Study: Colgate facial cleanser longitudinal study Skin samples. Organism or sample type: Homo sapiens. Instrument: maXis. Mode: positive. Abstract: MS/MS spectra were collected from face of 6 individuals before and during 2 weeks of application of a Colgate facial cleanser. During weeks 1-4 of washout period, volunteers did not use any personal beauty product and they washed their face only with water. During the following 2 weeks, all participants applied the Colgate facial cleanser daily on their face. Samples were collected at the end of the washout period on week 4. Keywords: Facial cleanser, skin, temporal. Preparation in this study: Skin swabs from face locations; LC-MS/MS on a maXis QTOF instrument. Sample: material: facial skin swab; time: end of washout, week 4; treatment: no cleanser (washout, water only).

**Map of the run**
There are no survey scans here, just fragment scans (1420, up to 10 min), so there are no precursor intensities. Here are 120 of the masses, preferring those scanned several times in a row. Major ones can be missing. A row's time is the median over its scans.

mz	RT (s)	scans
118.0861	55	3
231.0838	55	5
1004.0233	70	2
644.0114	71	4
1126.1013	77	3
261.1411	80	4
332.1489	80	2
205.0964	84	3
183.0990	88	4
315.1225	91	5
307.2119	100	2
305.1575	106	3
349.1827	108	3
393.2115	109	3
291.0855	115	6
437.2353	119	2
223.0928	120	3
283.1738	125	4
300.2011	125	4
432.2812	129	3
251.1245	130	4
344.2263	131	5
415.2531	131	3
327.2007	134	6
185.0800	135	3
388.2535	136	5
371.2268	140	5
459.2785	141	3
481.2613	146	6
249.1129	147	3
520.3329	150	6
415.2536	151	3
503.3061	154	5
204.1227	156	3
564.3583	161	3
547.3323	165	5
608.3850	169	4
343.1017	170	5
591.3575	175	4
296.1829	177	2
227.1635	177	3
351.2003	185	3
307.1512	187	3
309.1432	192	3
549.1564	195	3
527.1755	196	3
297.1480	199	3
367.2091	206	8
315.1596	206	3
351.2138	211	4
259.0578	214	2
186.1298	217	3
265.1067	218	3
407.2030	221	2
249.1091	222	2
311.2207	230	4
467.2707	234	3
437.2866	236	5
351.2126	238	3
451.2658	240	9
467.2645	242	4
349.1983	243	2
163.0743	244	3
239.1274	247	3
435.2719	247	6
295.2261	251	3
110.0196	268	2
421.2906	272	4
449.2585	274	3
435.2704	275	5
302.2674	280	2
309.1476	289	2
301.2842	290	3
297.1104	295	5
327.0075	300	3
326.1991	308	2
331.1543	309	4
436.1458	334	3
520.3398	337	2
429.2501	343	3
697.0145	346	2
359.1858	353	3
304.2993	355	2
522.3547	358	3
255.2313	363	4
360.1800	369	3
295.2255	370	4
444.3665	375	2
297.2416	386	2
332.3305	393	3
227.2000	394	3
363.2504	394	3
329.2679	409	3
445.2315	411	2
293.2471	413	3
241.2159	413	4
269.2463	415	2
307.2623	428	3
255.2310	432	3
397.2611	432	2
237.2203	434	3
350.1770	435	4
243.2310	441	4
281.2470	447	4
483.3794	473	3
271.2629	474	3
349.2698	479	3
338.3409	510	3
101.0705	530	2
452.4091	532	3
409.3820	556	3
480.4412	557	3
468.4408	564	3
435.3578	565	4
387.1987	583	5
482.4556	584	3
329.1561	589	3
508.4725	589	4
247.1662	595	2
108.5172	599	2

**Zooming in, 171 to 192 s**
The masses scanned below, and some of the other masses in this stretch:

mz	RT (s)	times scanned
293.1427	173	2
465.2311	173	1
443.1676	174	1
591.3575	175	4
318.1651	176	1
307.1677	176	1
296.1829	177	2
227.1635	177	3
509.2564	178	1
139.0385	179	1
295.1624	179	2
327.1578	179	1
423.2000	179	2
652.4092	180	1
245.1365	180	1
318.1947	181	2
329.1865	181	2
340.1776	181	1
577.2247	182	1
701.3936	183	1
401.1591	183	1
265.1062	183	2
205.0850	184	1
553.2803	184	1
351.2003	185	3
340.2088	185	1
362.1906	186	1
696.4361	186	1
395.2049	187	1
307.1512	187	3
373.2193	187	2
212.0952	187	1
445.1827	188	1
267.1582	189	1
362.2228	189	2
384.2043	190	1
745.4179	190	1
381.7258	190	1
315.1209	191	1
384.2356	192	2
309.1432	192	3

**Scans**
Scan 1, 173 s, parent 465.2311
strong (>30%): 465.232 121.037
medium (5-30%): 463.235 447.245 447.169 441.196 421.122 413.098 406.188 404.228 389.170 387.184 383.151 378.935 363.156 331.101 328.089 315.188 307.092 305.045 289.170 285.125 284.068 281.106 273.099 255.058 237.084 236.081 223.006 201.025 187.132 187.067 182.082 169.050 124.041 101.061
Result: Precursor loses C6H6 to 387.184. Low-mass fragments fit 101.061 C5H9O2+. No formula scored well. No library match.

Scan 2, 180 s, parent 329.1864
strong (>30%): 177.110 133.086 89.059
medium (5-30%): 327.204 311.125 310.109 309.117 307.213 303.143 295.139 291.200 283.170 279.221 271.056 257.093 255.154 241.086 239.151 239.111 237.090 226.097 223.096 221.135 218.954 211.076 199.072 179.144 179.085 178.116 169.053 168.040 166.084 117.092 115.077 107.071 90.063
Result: Best ion formula, uncertain: C19H25N2O3+. This scan alone may not settle the call.

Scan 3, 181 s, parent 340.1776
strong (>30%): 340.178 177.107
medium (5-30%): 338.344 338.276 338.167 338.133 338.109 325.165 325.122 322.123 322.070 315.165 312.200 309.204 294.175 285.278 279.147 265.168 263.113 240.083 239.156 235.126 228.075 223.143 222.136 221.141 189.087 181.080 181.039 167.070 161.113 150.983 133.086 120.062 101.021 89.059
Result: Best ion formula, uncertain: C14H30NO6S+. This scan alone may not settle the call.

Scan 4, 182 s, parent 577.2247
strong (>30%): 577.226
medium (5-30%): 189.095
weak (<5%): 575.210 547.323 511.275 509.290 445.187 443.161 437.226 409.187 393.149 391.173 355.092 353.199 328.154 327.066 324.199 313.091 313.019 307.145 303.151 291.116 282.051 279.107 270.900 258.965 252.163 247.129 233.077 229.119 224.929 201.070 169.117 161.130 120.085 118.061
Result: Best ion formula, uncertain: C27H38NaO12+. This scan alone may not settle the call. Estimated probability 0.79.
Assigned peaks: 201.070 C16H9+ | 229.119 C13H18NaO2+ | 233.077 C11H14NaO4+ | 247.129 C13H20NaO3+ | 313.019 C12H9O10+ | 327.066 C12H16NaO9+ | 393.149 C18H26NaO8+ | 409.187 C21H29O8+ | 437.226 C25H34NaO5+ | 445.187 C24H29O8+ | 577.226 C27H38NaO12+ precursor
Structure candidates for C27H38O12 [M+Na]+, most likely first: Ssioriside, COc1cc(CC(CO)C(COC2OCC(O)C(O)C2O)Cc2cc(OC)c(O)c(OC)c2)cc(OC)c1O, p=27% | something else, p=73%

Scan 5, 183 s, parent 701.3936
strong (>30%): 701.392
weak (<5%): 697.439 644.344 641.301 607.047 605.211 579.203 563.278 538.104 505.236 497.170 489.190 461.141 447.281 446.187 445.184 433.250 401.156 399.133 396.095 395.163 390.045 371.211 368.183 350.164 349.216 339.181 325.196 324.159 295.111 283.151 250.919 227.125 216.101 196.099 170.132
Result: Best ion formula, uncertain: C30H62NaO16+. Another ion of the same compound would help confirm this.

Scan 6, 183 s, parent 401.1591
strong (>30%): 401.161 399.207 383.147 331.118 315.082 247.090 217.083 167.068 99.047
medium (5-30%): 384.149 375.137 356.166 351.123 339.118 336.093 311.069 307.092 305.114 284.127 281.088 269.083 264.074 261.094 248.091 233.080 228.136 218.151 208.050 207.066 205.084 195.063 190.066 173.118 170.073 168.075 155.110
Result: Composition C22H25O7+; not identified further. Much of the strong signal is not assigned to this ion.

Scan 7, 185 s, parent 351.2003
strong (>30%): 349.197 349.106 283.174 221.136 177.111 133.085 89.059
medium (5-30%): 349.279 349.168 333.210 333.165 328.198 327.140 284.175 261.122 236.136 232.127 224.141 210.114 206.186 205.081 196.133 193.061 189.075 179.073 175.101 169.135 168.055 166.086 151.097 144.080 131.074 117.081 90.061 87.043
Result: Low-mass fragments fit 169.135 C9H17N2O+, 144.080 C10H10N+, 89.059 C4H9O2+, 87.043 C4H7O2+. Possible markers: 89.059 (polyethylene glycol unit). No formula scored well. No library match.

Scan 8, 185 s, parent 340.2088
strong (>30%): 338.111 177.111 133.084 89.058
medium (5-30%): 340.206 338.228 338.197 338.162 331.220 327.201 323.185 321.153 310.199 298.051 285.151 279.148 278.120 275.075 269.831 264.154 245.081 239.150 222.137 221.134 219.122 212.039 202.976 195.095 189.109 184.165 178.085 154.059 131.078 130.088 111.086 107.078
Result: Best ion formula, uncertain: C18H30NO5+. This scan alone may not settle the call. Much of the strong signal is not assigned to this ion.

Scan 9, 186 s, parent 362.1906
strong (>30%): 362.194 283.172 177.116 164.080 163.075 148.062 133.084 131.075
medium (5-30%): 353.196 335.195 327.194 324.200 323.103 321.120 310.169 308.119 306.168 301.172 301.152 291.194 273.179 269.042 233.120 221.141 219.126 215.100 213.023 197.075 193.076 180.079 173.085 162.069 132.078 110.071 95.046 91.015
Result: Best ion formula, uncertain: C18H29NNaO5+. Another ion of the same compound would help confirm this.

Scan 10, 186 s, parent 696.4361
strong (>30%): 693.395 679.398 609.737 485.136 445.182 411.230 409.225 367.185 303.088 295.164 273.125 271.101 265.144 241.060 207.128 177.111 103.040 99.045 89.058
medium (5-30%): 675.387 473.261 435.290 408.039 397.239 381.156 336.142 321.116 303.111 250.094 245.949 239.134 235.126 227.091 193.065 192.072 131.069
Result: Best ion formula, uncertain: C30H66NO16+. This scan alone may not settle the call.

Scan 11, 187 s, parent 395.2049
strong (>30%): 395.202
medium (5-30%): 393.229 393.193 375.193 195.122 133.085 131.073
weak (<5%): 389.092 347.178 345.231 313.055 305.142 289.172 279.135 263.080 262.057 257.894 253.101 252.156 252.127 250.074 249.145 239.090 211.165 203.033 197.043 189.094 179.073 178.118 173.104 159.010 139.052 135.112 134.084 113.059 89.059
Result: Best ion formula, uncertain: C19H32NaO7+. Another ion of the same compound would help confirm this.

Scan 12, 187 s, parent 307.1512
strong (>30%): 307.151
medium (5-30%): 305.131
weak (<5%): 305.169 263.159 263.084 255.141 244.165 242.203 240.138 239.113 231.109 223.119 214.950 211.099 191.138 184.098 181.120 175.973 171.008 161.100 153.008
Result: Best ion formula, uncertain: C15H24NaO5+. This scan alone may not settle the call.

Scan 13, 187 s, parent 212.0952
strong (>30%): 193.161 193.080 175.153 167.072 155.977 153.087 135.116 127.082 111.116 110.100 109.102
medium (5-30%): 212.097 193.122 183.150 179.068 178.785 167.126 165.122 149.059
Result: Low-mass fragments fit 109.102 C8H13+. No formula scored well. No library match.

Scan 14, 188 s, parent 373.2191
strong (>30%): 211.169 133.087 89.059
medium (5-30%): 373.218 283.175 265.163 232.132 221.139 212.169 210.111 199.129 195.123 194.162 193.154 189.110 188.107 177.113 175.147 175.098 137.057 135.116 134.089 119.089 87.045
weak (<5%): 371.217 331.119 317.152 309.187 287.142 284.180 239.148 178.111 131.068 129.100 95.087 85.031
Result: Likely formula C19H32O7 ([M+H]+, ion C19H33O7+). This scan alone may not settle the call. Estimated probability 0.79.
Assigned peaks: 89.059 C4H9O2+ | 133.087 C6H13O3+ | 135.116 C10H15+ | 175.098 C8H15O4+ | 175.147 C13H19+ | 177.113 C8H17O4+ | 189.110 C9H17O4+ | 195.123 C8H19O5+ | 211.169 C13H23O2+ | 221.139 C10H21O5+ | 239.148 C10H23O6+ | 265.163 C12H25O6+ | 283.175 C12H27O7+ loss of C7H6

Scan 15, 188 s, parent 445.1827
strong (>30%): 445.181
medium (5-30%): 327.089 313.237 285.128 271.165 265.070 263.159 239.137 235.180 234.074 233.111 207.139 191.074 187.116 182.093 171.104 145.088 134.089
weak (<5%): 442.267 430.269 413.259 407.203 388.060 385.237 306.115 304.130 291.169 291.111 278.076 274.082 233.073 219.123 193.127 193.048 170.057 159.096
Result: Best ion formula, uncertain: C22H30NaO8+. This scan alone may not settle the call.

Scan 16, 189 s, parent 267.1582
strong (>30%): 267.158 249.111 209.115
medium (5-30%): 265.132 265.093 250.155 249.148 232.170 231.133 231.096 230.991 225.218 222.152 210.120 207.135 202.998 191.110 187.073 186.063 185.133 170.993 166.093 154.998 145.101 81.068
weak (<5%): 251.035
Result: Likely formula C15H22O4 ([M+H]+, ion C15H23O4+). Much of the strong signal is not assigned to this ion.

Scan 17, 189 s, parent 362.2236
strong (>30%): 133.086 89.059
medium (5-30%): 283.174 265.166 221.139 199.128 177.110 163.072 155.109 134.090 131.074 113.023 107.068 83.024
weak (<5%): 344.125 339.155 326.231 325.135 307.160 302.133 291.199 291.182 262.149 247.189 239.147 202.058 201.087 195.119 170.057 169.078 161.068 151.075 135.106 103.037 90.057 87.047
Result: Low-mass fragments fit 113.023 C5H5O3+, 89.059 C4H9O2+, 83.024 C3H3N2O+. Possible markers: 89.059 (polyethylene glycol unit). No formula scored well. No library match.

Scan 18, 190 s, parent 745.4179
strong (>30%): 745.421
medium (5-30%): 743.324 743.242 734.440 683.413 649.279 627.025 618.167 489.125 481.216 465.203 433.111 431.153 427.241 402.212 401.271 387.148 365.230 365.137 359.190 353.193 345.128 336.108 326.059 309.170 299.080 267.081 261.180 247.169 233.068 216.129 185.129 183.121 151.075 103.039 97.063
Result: Best ion formula, uncertain: C32H66NaO17+. Another ion of the same compound would help confirm this.

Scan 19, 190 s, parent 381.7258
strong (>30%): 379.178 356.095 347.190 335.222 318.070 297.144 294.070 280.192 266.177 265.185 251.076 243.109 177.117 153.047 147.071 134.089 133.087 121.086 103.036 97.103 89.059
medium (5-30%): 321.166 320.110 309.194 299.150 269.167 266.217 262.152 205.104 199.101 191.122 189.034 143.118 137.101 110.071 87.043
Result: Low-mass fragments fit 121.086 C5H13O3+, 89.059 C4H9O2+. Possible markers: 89.059 (polyethylene glycol unit). No formula scored well. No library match.

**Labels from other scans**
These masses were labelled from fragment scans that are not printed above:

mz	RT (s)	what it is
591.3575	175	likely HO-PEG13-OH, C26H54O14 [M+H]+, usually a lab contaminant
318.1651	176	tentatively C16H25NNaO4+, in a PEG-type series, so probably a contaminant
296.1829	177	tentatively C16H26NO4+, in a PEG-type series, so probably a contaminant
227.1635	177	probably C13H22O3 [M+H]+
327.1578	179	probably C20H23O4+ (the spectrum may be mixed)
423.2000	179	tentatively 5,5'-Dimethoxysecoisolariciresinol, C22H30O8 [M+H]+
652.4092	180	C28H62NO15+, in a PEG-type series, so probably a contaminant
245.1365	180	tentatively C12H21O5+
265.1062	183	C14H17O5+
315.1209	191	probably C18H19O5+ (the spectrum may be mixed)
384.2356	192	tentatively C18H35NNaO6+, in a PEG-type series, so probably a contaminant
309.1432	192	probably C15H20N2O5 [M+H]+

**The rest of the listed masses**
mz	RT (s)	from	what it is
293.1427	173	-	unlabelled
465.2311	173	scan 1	unlabelled
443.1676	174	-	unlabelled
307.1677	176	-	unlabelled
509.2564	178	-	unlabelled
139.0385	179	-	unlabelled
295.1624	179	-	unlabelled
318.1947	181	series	probably an ethoxylated polymer, in a series with steps of C2H4O
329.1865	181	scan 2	tentatively C19H25N2O3+
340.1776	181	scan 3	tentatively C14H30NO6S+, in a PEG-type series, so probably a contaminant
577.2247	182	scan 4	tentatively C27H38NaO12+
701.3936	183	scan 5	tentatively C30H62NaO16+
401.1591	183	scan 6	probably C22H25O7+ (the spectrum may be mixed)
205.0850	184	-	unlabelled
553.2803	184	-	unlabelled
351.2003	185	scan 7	unlabelled
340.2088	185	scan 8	tentatively C18H30NO5+ (the spectrum may be mixed), in a PEG-type series, so probably a contaminant
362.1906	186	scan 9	tentatively C18H29NNaO5+, in a PEG-type series, so probably a contaminant
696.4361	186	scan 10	tentatively C30H66NO16+, in a PEG-type series, so probably a contaminant
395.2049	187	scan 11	tentatively C19H32NaO7+
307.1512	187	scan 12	tentatively C15H24NaO5+
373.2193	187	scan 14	probably C19H32O7 [M+H]+
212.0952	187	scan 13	unlabelled
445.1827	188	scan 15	tentatively C22H30NaO8+
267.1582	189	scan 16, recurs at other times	probably C15H22O4 [M+H]+ (the spectrum may be mixed) (perhaps background, or a peak's tail)
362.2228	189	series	probably an ethoxylated polymer, in a series with steps of C2H4O
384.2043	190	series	probably an ethoxylated polymer, in a series with steps of C2H4O
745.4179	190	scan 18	tentatively C32H66NaO17+
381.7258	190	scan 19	unlabelled